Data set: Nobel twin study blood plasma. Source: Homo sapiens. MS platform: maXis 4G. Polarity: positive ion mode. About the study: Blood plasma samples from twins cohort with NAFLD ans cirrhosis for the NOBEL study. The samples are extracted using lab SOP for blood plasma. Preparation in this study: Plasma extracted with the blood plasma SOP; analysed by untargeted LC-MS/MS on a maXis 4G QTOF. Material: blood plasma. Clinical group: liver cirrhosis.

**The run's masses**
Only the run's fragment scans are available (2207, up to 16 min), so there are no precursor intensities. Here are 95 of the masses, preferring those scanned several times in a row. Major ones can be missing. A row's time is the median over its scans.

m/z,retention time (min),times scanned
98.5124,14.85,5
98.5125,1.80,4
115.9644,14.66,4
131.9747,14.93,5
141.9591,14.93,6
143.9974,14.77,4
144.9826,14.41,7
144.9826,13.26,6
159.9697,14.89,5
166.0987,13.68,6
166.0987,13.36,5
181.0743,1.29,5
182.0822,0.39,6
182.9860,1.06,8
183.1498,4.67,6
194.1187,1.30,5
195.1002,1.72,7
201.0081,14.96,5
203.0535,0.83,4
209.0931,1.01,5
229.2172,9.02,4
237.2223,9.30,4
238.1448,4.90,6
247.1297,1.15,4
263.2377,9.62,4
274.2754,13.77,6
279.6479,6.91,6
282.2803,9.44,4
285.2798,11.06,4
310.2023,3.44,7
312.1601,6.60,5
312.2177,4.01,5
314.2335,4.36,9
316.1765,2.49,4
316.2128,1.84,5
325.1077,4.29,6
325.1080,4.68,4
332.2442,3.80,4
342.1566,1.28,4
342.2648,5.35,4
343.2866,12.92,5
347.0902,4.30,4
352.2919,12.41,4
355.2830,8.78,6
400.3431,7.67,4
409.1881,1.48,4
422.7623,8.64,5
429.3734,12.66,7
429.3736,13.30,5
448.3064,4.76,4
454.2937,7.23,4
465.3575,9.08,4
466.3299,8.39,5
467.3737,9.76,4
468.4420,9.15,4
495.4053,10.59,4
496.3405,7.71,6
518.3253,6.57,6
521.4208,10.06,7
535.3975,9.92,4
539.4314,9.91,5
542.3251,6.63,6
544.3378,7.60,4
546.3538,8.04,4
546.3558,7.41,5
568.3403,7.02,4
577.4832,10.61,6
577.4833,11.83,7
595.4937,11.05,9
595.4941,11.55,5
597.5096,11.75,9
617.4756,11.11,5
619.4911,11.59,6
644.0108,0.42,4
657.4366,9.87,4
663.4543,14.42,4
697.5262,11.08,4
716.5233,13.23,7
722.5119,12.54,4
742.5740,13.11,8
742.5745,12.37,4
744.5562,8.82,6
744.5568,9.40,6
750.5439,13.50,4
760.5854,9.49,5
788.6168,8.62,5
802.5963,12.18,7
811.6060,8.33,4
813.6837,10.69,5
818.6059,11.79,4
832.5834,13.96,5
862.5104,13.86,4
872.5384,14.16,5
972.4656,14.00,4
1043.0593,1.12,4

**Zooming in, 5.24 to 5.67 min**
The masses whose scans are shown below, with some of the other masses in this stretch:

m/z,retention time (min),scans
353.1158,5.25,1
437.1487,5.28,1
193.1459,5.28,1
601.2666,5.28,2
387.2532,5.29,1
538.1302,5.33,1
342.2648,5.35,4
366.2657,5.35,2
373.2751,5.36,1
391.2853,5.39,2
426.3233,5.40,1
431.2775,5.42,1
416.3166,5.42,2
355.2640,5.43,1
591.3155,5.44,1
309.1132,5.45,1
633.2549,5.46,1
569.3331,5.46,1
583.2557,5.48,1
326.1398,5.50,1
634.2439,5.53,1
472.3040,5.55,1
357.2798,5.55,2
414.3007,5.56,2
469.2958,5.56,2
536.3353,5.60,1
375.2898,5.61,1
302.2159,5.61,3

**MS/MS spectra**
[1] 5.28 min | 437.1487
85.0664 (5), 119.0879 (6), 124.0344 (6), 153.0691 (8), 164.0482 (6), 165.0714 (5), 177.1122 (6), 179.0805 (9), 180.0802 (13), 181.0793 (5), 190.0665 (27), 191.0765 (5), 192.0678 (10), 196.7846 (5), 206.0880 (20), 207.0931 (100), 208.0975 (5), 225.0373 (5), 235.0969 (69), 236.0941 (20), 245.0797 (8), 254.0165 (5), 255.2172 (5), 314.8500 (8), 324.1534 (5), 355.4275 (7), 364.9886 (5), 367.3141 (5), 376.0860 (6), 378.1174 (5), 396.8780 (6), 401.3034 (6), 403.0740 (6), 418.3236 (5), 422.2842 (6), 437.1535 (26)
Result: [M+H]+ of C22H21ClN6O2. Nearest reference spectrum Losartan carboxylic acid, c1(-c2nn[nH]n2)ccccc1-c1ccc(Cn2c(CCCC)nc(Cl)c2C(=O)O)cc1; the fit is partial, so an isomer is as likely. Compound class: Benzenoids > Benzene and substituted derivatives.
Peak formulas, by exact mass: 437.1535 precursor; 190.0665 C14H8N+

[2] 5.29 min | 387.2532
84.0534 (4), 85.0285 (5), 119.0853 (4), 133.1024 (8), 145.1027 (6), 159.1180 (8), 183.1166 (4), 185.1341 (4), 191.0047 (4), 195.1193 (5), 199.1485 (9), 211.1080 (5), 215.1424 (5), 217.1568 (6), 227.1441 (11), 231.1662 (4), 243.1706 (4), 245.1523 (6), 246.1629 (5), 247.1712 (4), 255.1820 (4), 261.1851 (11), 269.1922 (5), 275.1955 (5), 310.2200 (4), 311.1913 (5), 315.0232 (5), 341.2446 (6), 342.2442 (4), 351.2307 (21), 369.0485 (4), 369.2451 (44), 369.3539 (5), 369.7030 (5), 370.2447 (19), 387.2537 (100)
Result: The ion is C24H35O4+. Confidence 0.98.
Peak formulas, by exact mass: 387.2537 precursor; 369.2451 C24H33O3+ loss of H2O; 351.2307 C24H31O2+ loss of 2 H2O; 269.1922 C19H25O+; 261.1851 C17H25O2+; 247.1712 C16H23O2+; 245.1523 C16H21O2+; 227.1441 C16H19O+; 215.1424 C15H19O+; 199.1485 C15H19+; 185.1341 C14H17+; 183.1166 C14H15+; 159.1180 C12H15+; 145.1027 C11H13+; 133.1024 C10H13+; 119.0853 C9H11+; 85.0285 C4H5O2+

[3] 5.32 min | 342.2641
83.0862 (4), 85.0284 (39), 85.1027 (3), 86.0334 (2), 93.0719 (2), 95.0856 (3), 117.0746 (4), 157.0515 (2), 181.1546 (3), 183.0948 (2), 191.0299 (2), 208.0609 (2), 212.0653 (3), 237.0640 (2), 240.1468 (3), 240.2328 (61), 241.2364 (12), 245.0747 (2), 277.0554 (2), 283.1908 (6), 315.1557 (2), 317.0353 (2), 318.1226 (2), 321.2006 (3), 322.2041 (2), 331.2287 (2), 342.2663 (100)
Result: [M+H]+ of CAR 12:1, C19H35NO4 (rule-based lipid annotation). Double-bond position and branching are not determined.
Peak formulas, by exact mass: 342.2663 precursor; 283.1908 C16H27O4+ loss of C3H9N; 240.2328 C15H30NO+; 95.0856 C7H11+; 85.1027 C6H13+; 85.0284 C4H5O2+; 83.0862 C6H11+

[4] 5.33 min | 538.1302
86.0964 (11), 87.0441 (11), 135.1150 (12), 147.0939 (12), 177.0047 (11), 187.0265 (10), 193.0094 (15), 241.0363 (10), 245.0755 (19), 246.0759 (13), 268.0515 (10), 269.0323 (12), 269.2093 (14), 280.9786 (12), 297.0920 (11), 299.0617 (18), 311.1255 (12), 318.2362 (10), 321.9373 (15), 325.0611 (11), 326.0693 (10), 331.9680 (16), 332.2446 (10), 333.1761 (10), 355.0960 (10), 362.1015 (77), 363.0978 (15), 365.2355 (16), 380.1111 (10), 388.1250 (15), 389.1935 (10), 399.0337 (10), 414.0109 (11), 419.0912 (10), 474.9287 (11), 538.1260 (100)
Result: Fragments with one fitting formula: 87.0441 C4H7O2+, 86.0964 C5H12N+.

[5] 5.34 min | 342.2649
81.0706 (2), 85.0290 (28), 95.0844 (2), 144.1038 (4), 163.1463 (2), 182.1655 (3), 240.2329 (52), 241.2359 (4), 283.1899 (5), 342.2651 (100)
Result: Lipid: CAR 12:1 (C19H35NO4, [M+H]+).
Peak formulas, by exact mass: 342.2651 precursor; 283.1899 C16H27O4+ loss of C3H9N; 240.2329 C15H30NO+; 85.0290 C4H5O2+

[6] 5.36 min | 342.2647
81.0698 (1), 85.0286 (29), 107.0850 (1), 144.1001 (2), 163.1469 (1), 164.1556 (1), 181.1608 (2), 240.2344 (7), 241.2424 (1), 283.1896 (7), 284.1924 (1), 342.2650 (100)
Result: The ion is C19H36NO4+. Confidence 1.00. Class: Fatty Acyls.
Peak formulas, by exact mass: 342.2650 precursor; 283.1896 C16H27O4+ loss of C3H9N; 240.2344 C15H30NO+; 85.0286 C4H5O2+

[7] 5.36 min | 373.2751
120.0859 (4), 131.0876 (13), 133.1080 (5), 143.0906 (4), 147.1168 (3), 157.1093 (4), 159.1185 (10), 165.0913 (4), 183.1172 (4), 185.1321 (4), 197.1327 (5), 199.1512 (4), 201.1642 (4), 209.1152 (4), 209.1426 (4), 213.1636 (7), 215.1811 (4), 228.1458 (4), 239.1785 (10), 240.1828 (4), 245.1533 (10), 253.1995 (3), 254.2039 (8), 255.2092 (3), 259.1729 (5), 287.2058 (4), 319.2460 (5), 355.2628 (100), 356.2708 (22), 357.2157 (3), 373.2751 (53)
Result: cholic acid, CC(CCC(=O)O)C1CCC2C3C(O)CC4CC(O)CCC4(C)C3CC(O)C12C or a close isomer (C24H40O5, [M+H-2H2O]+). Confidence 0.93. Class: Steroids and steroid derivatives.
Peak formulas, by exact mass: 373.2751 precursor; 355.2628 C24H35O2+ loss of H2O; 245.1533 C16H21O2+; 239.1785 C18H23+; 213.1636 C16H21+; 197.1327 C15H17+; 159.1185 C12H15+
Candidates for C24H40O5 [M+H-2H2O]+, with the chance of each: cholic acid, CC(CCC(=O)O)C1CCC2C3C(O)CC4CC(O)CCC4(C)C3CC(O)C12C: 0.20; CC(CCC(=O)O)C1CC2C3C(O)CC4CC(O)CCC4(C)C3CC(O)C2(C)C1: 0.05; avicholic acid, CC(CCC(=O)O)C1C(O)CC2C3C(O)CC4CC(O)CCC4(C)C3CCC21C: 0.04; 3alpha,12alpha,15alpha-Trihydroxy-5beta-cholan-24-oic Acid, CC(CCC(=O)O)C1CC(O)C2C3CCC4CC(O)CCC4(C)C3CC(O)C12C: 0.03; none of these: 0.68

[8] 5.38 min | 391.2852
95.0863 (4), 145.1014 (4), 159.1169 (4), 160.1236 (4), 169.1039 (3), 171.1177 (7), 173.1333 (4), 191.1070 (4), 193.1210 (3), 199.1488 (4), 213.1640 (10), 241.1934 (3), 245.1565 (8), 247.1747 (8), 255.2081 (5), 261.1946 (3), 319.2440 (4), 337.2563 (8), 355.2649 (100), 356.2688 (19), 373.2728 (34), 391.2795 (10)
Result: Elutes with scan 7, and together they fit one molecule, C24H40O5, as [M+H-2H2O]+ there and [M+H-H2O]+ here. That would make the ion C24H39O4+.
Peak formulas, by exact mass: 373.2728 C24H37O3+ loss of H2O; 355.2649 C24H35O2+ loss of 2 H2O; 337.2563 C24H33O+ loss of 3 H2O; 213.1640 C16H21+; 199.1488 C15H19+; 171.1177 C13H15+; 159.1169 C12H15+; 95.0863 C7H11+

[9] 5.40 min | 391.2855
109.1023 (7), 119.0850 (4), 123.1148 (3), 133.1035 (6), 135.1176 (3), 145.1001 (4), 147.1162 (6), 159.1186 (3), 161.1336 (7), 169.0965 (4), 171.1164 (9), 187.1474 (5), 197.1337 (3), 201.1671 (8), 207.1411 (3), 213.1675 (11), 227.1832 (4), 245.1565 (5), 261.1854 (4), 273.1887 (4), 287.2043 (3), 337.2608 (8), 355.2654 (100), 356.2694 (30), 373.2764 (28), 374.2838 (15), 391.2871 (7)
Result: Appears at about the same time as scan 7, and together they fit one molecule, C24H40O5, as [M+H-2H2O]+ there and [M+H-H2O]+ here. That would make the ion C24H39O4+.
Peak formulas, by exact mass: 391.2871 precursor; 373.2764 C24H37O3+ loss of H2O; 355.2654 C24H35O2+ loss of 2 H2O; 245.1565 C16H21O2+; 187.1474 C14H19+; 171.1164 C13H15+; 161.1336 C12H17+; 147.1162 C11H15+; 109.1023 C8H13+

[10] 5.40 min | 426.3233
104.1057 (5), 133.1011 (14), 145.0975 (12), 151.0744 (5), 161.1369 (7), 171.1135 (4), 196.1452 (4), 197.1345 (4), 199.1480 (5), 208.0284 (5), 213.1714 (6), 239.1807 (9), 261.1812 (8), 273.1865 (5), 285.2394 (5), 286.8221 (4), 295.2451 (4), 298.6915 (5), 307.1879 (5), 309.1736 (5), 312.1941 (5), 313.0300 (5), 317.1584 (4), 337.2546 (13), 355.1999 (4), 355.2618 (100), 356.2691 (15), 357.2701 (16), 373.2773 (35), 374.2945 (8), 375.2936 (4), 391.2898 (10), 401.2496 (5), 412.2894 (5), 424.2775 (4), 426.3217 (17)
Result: Appears at about the same time as scan 7, and together they fit one molecule, C24H40O5, as [M+H-2H2O]+ there and [M+NH4]+ here. [M+NH4]+ of C24H40O5; a weak lead is cholic acid, CC(CCC(=O)O)C1CCC2C3C(O)CC4CC(O)CCC4(C)C3CC(O)C12C or something close to it. Confidence 0.68. Class: Steroids and steroid derivatives.
Peak formulas, by exact mass: 426.3217 precursor; 373.2773 C24H37O3+ loss of 2 H2O + NH3; 355.2618 C24H35O2+; 337.2546 C24H33O+; 295.2451 C22H31+; 199.1480 C15H19+; 197.1345 C15H17+; 133.1011 C10H13+
Candidates for C24H40O5 [M+NH4]+, with the chance of each: cholic acid, CC(CCC(=O)O)C1CCC2C3C(O)CC4CC(O)CCC4(C)C3CC(O)C12C: 0.10; 1beta,3alpha,7alpha-Trihydroxy-5beta-cholan-24-oic Acid, CC(CCC(=O)O)C1CCC2C3C(O)CC4CC(O)CC(O)C4(C)C3CCC12C: 0.09; 1,3,12-Trihydroxycholan-24-oic acid, CC(CCC(=O)O)C1CCC2C3CCC4CC(O)CC(O)C4(C)C3CC(O)C12C: 0.09; avicholic acid, CC(CCC(=O)O)C1C(O)CC2C3C(O)CC4CC(O)CCC4(C)C3CCC21C: 0.07; CC(CCC(=O)O)C1CC(O)C2C3CCC4CC(O)CCC4(C)C3C(O)CC12C: 0.06; none of these: 0.59

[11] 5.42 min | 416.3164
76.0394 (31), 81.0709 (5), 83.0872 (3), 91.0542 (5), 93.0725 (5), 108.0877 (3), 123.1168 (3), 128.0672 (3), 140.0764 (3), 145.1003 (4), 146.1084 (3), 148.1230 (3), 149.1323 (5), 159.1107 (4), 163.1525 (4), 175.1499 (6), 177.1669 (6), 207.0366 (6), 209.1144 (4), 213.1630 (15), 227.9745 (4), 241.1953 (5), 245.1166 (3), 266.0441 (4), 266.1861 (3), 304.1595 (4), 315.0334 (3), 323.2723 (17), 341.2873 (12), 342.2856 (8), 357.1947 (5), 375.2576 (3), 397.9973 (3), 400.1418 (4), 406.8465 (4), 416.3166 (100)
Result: The ion is C26H42NO3+. Confidence 0.99. Class: Steroids and steroid derivatives.
Peak formulas, by exact mass: 416.3166 precursor; 341.2873 C24H37O+ loss of C2H5NO2; 323.2723 C24H35+ loss of C2H7NO3; 245.1166 C15H17O3+; 241.1953 C18H25+; 213.1630 C16H21+; 175.1499 C13H19+; 149.1323 C11H17+; 145.1003 C11H13+; 123.1168 C9H15+; 91.0542 C7H7+; 81.0709 C6H9+; 76.0394 C2H6NO2+

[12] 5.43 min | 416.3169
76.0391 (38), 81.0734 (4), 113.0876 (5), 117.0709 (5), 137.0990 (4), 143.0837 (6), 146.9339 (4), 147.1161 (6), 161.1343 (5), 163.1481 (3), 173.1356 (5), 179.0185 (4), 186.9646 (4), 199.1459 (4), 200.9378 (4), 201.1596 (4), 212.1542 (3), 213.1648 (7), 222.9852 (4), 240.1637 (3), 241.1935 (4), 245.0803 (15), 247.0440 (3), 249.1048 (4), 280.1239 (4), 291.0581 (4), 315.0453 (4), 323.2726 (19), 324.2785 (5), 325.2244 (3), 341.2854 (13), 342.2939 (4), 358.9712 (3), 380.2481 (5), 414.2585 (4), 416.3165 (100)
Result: The ion is C26H42NO3+. Confidence 0.97. Class: Steroids and steroid derivatives.
Peak formulas, by exact mass: 416.3165 precursor; 341.2854 C24H37O+ loss of C2H5NO2; 323.2726 C24H35+ loss of C2H7NO3; 213.1648 C16H21+; 163.1481 C12H19+; 161.1343 C12H17+; 147.1161 C11H15+; 117.0709 C9H9+; 76.0391 C2H6NO2+
Candidates for C26H43NO4 [M+H-H2O]+, with the chance of each: Glycolithocholic acid, CC(CCC(=O)NCC(=O)O)C1CCC2C3CCC4CC(O)CCC4(C)C3CCC12C: 0.26; none of these: 0.74

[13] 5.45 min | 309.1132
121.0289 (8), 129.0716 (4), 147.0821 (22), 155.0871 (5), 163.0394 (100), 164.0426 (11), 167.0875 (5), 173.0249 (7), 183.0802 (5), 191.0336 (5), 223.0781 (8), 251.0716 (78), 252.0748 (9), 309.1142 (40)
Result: The ion is C19H17O4+. Confidence 1.00.
Peak formulas, by exact mass: 309.1142 precursor; 251.0716 C16H11O3+ loss of C3H6O; 191.0336 C10H7O4+; 183.0802 C13H11O+; 167.0875 C13H11+; 163.0394 C9H7O3+; 155.0871 C12H11+; 147.0821 C10H11O+; 129.0716 C10H9+; 121.0289 C7H5O2+

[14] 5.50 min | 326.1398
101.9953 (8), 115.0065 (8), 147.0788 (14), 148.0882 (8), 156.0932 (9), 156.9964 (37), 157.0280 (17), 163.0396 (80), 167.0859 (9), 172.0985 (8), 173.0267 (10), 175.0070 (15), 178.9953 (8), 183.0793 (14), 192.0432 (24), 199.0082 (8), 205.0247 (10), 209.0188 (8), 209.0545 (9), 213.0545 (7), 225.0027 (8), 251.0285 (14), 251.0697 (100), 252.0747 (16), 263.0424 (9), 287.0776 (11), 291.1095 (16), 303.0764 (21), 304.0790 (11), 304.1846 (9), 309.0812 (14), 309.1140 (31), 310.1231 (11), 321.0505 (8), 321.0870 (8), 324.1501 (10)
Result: C19H20NO4+; most likely C19H19NO4 as [M+H]+. No structure assigned. Confidence 0.78. Class: Coumarins and derivatives.
Peak formulas, by exact mass: 309.1140 C19H17O4+ loss of NH3; 251.0697 C16H11O3+ loss of C3H9NO; 213.0545 C13H9O3+; 172.0985 C8H14NO3+; 167.0859 C13H11+; 163.0396 C9H7O3+

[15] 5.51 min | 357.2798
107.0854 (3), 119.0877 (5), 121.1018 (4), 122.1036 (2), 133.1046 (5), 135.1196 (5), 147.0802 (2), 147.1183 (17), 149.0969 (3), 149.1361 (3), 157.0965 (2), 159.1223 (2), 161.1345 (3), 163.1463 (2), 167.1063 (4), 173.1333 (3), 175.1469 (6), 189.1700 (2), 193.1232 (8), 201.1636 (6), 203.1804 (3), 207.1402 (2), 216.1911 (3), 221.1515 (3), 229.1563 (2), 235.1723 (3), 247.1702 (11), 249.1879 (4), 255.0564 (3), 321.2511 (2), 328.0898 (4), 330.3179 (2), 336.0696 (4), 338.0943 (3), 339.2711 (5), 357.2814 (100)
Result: The ion is C24H37O2+. Confidence 1.00. Class: Steroids and steroid derivatives.
Peak formulas, by exact mass: 357.2814 precursor; 339.2711 C24H35O+ loss of H2O; 247.1702 C16H23O2+; 207.1402 C13H19O2+; 203.1804 C15H23+; 201.1636 C15H21+; 193.1232 C12H17O2+; 173.1333 C13H17+; 167.1063 C10H15O2+; 149.0969 C10H13O+; 147.1183 C11H15+; 147.0802 C10H11O+; 121.1018 C9H13+; 107.0854 C8H11+

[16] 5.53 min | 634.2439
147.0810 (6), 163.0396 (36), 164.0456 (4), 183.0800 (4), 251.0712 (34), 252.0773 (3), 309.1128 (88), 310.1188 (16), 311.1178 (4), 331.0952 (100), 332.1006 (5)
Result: Tentative composition C38H36NO8+. This ion alone may not settle the call. Confidence 0.72.
Peak formulas, by exact mass: 331.0952 C21H15O4+; 309.1128 C19H17O4+; 251.0712 C16H11O3+; 163.0396 C9H7O3+; 147.0810 C10H11O+

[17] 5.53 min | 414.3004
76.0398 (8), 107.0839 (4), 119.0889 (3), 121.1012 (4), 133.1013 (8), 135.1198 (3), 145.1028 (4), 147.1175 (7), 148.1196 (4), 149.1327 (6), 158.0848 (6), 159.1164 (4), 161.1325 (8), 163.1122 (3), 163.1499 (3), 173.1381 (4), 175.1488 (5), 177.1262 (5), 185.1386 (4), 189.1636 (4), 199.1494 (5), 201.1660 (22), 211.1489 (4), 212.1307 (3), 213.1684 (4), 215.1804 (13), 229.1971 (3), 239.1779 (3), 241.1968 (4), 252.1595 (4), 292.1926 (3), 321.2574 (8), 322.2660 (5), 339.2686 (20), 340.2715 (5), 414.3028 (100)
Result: The ion is C26H40NO3+. Confidence 1.00. Class: Steroids and steroid derivatives.
Peak formulas, by exact mass: 414.3028 precursor; 339.2686 C24H35O+ loss of C2H5NO2; 321.2574 C24H33+ loss of C2H7NO3; 292.1926 C17H26NO3+; 252.1595 C14H22NO3+; 241.1968 C18H25+; 229.1971 C17H25+; 215.1804 C16H23+; 211.1489 C16H19+; 201.1660 C15H21+; 199.1494 C15H19+; 189.1636 C14H21+; 175.1488 C13H19+; 163.1499 C12H19+; 163.1122 C11H15O+; 161.1325 C12H17+; 159.1164 C12H15+; 149.1327 C11H17+; 147.1175 C11H15+; 145.1028 C11H13+; 133.1013 C10H13+; 121.1012 C9H13+; 76.0398 C2H6NO2+

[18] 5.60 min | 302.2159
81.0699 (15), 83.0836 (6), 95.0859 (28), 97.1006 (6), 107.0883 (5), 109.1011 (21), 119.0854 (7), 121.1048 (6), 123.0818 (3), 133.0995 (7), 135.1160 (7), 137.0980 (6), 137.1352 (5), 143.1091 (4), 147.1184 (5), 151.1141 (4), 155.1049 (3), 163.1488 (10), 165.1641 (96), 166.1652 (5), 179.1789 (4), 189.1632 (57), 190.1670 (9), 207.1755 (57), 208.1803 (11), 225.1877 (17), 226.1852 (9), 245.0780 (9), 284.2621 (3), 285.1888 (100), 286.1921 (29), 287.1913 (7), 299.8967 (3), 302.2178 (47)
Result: The ion is C16H32NO2S+. Confidence 0.97.
Peak formulas, by exact mass: 302.2178 precursor; 285.1888 C16H29O2S+ loss of NH3; 207.1755 C14H23O+; 189.1632 C14H21+; 179.1789 C13H23+; 165.1641 C12H21+; 163.1488 C12H19+; 147.1184 C11H15+; 135.1160 C10H15+; 119.0854 C9H11+; 109.1011 C8H13+; 97.1006 C7H13+; 95.0859 C7H11+; 81.0699 C6H9+

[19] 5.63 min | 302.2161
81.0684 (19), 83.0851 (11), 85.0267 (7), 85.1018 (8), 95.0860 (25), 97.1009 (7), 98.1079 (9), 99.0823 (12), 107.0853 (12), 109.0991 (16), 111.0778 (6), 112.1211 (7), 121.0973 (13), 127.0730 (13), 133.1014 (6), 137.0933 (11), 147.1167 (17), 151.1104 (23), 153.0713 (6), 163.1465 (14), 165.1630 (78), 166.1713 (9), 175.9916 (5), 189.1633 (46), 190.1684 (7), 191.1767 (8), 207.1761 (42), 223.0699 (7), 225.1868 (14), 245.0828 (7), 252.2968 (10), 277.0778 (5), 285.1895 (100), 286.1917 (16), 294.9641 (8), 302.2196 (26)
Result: The ion is C16H32NO2S+. Confidence 0.97.
Peak formulas, by exact mass: 285.1895 C16H29O2S+ loss of NH3; 225.1868 C14H25O2+ loss of C2H7NS; 207.1761 C14H23O+; 189.1633 C14H21+; 165.1630 C12H21+; 147.1167 C11H15+; 133.1014 C10H13+; 107.0853 C8H11+; 97.1009 C7H13+; 95.0860 C7H11+; 85.1018 C6H13+; 83.0851 C6H11+

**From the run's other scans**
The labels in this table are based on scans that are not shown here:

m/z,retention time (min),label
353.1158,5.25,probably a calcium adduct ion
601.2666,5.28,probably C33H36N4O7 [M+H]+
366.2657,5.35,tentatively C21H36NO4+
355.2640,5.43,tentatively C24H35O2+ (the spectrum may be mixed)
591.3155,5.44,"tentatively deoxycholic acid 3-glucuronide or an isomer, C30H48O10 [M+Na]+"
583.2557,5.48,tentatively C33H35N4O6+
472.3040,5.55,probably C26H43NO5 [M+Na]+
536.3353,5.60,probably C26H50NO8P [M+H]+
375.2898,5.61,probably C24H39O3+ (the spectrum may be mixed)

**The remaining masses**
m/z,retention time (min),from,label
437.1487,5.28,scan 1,"tentatively Losartan carboxylic acid or an isomer, C22H21ClN6O2 [M+H]+"
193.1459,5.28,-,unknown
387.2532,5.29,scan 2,C24H35O4+
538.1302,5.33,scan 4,unknown
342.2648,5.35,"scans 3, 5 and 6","CAR 12:1, C19H35NO4 [M+H]+"
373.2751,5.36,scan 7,"cholic acid or an isomer, C24H40O5 [M+H-2H2O]+"
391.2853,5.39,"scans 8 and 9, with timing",probably [M+H-H2O]+ of the molecule that gives 373.2751 (cholic acid or an isomer)
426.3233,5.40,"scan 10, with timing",probably [M+NH4]+ of the molecule that gives 373.2751 (cholic acid or an isomer)
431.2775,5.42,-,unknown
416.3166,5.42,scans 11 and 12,C26H42NO3+
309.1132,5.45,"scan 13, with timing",probably [M+H-NH3]+ of the molecule that gives 326.1398 (C19H19NO4)
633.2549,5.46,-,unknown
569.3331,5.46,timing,probably [M+H]+ of the molecule that gives 591.3155 (tentatively deoxycholic acid 3-glucuronide or an isomer)
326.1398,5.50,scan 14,probably C19H19NO4 [M+H]+
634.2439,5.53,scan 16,tentatively C38H36NO8+
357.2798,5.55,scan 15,C24H37O2+
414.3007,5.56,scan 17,C26H40NO3+
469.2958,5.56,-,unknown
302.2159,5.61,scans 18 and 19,C16H32NO2S+

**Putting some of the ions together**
- At 5.36 min, 3 masses probably come from one molecule, cholic acid or an isomer (C24H40O5): 373.2751 [M+H-2H2O]+, 426.3233 [M+NH4]+ and 391.2853 [M+H-H2O]+.
- At 5.44 min, 2 masses probably come from one molecule, tentatively deoxycholic acid 3-glucuronide or an isomer (C30H48O10): 591.3155 [M+Na]+ and 569.3331 [M+H]+.
- At 5.50 min, 2 masses probably come from one molecule, C19H19NO4: 326.1398 [M+H]+ and 309.1132 [M+H-NH3]+.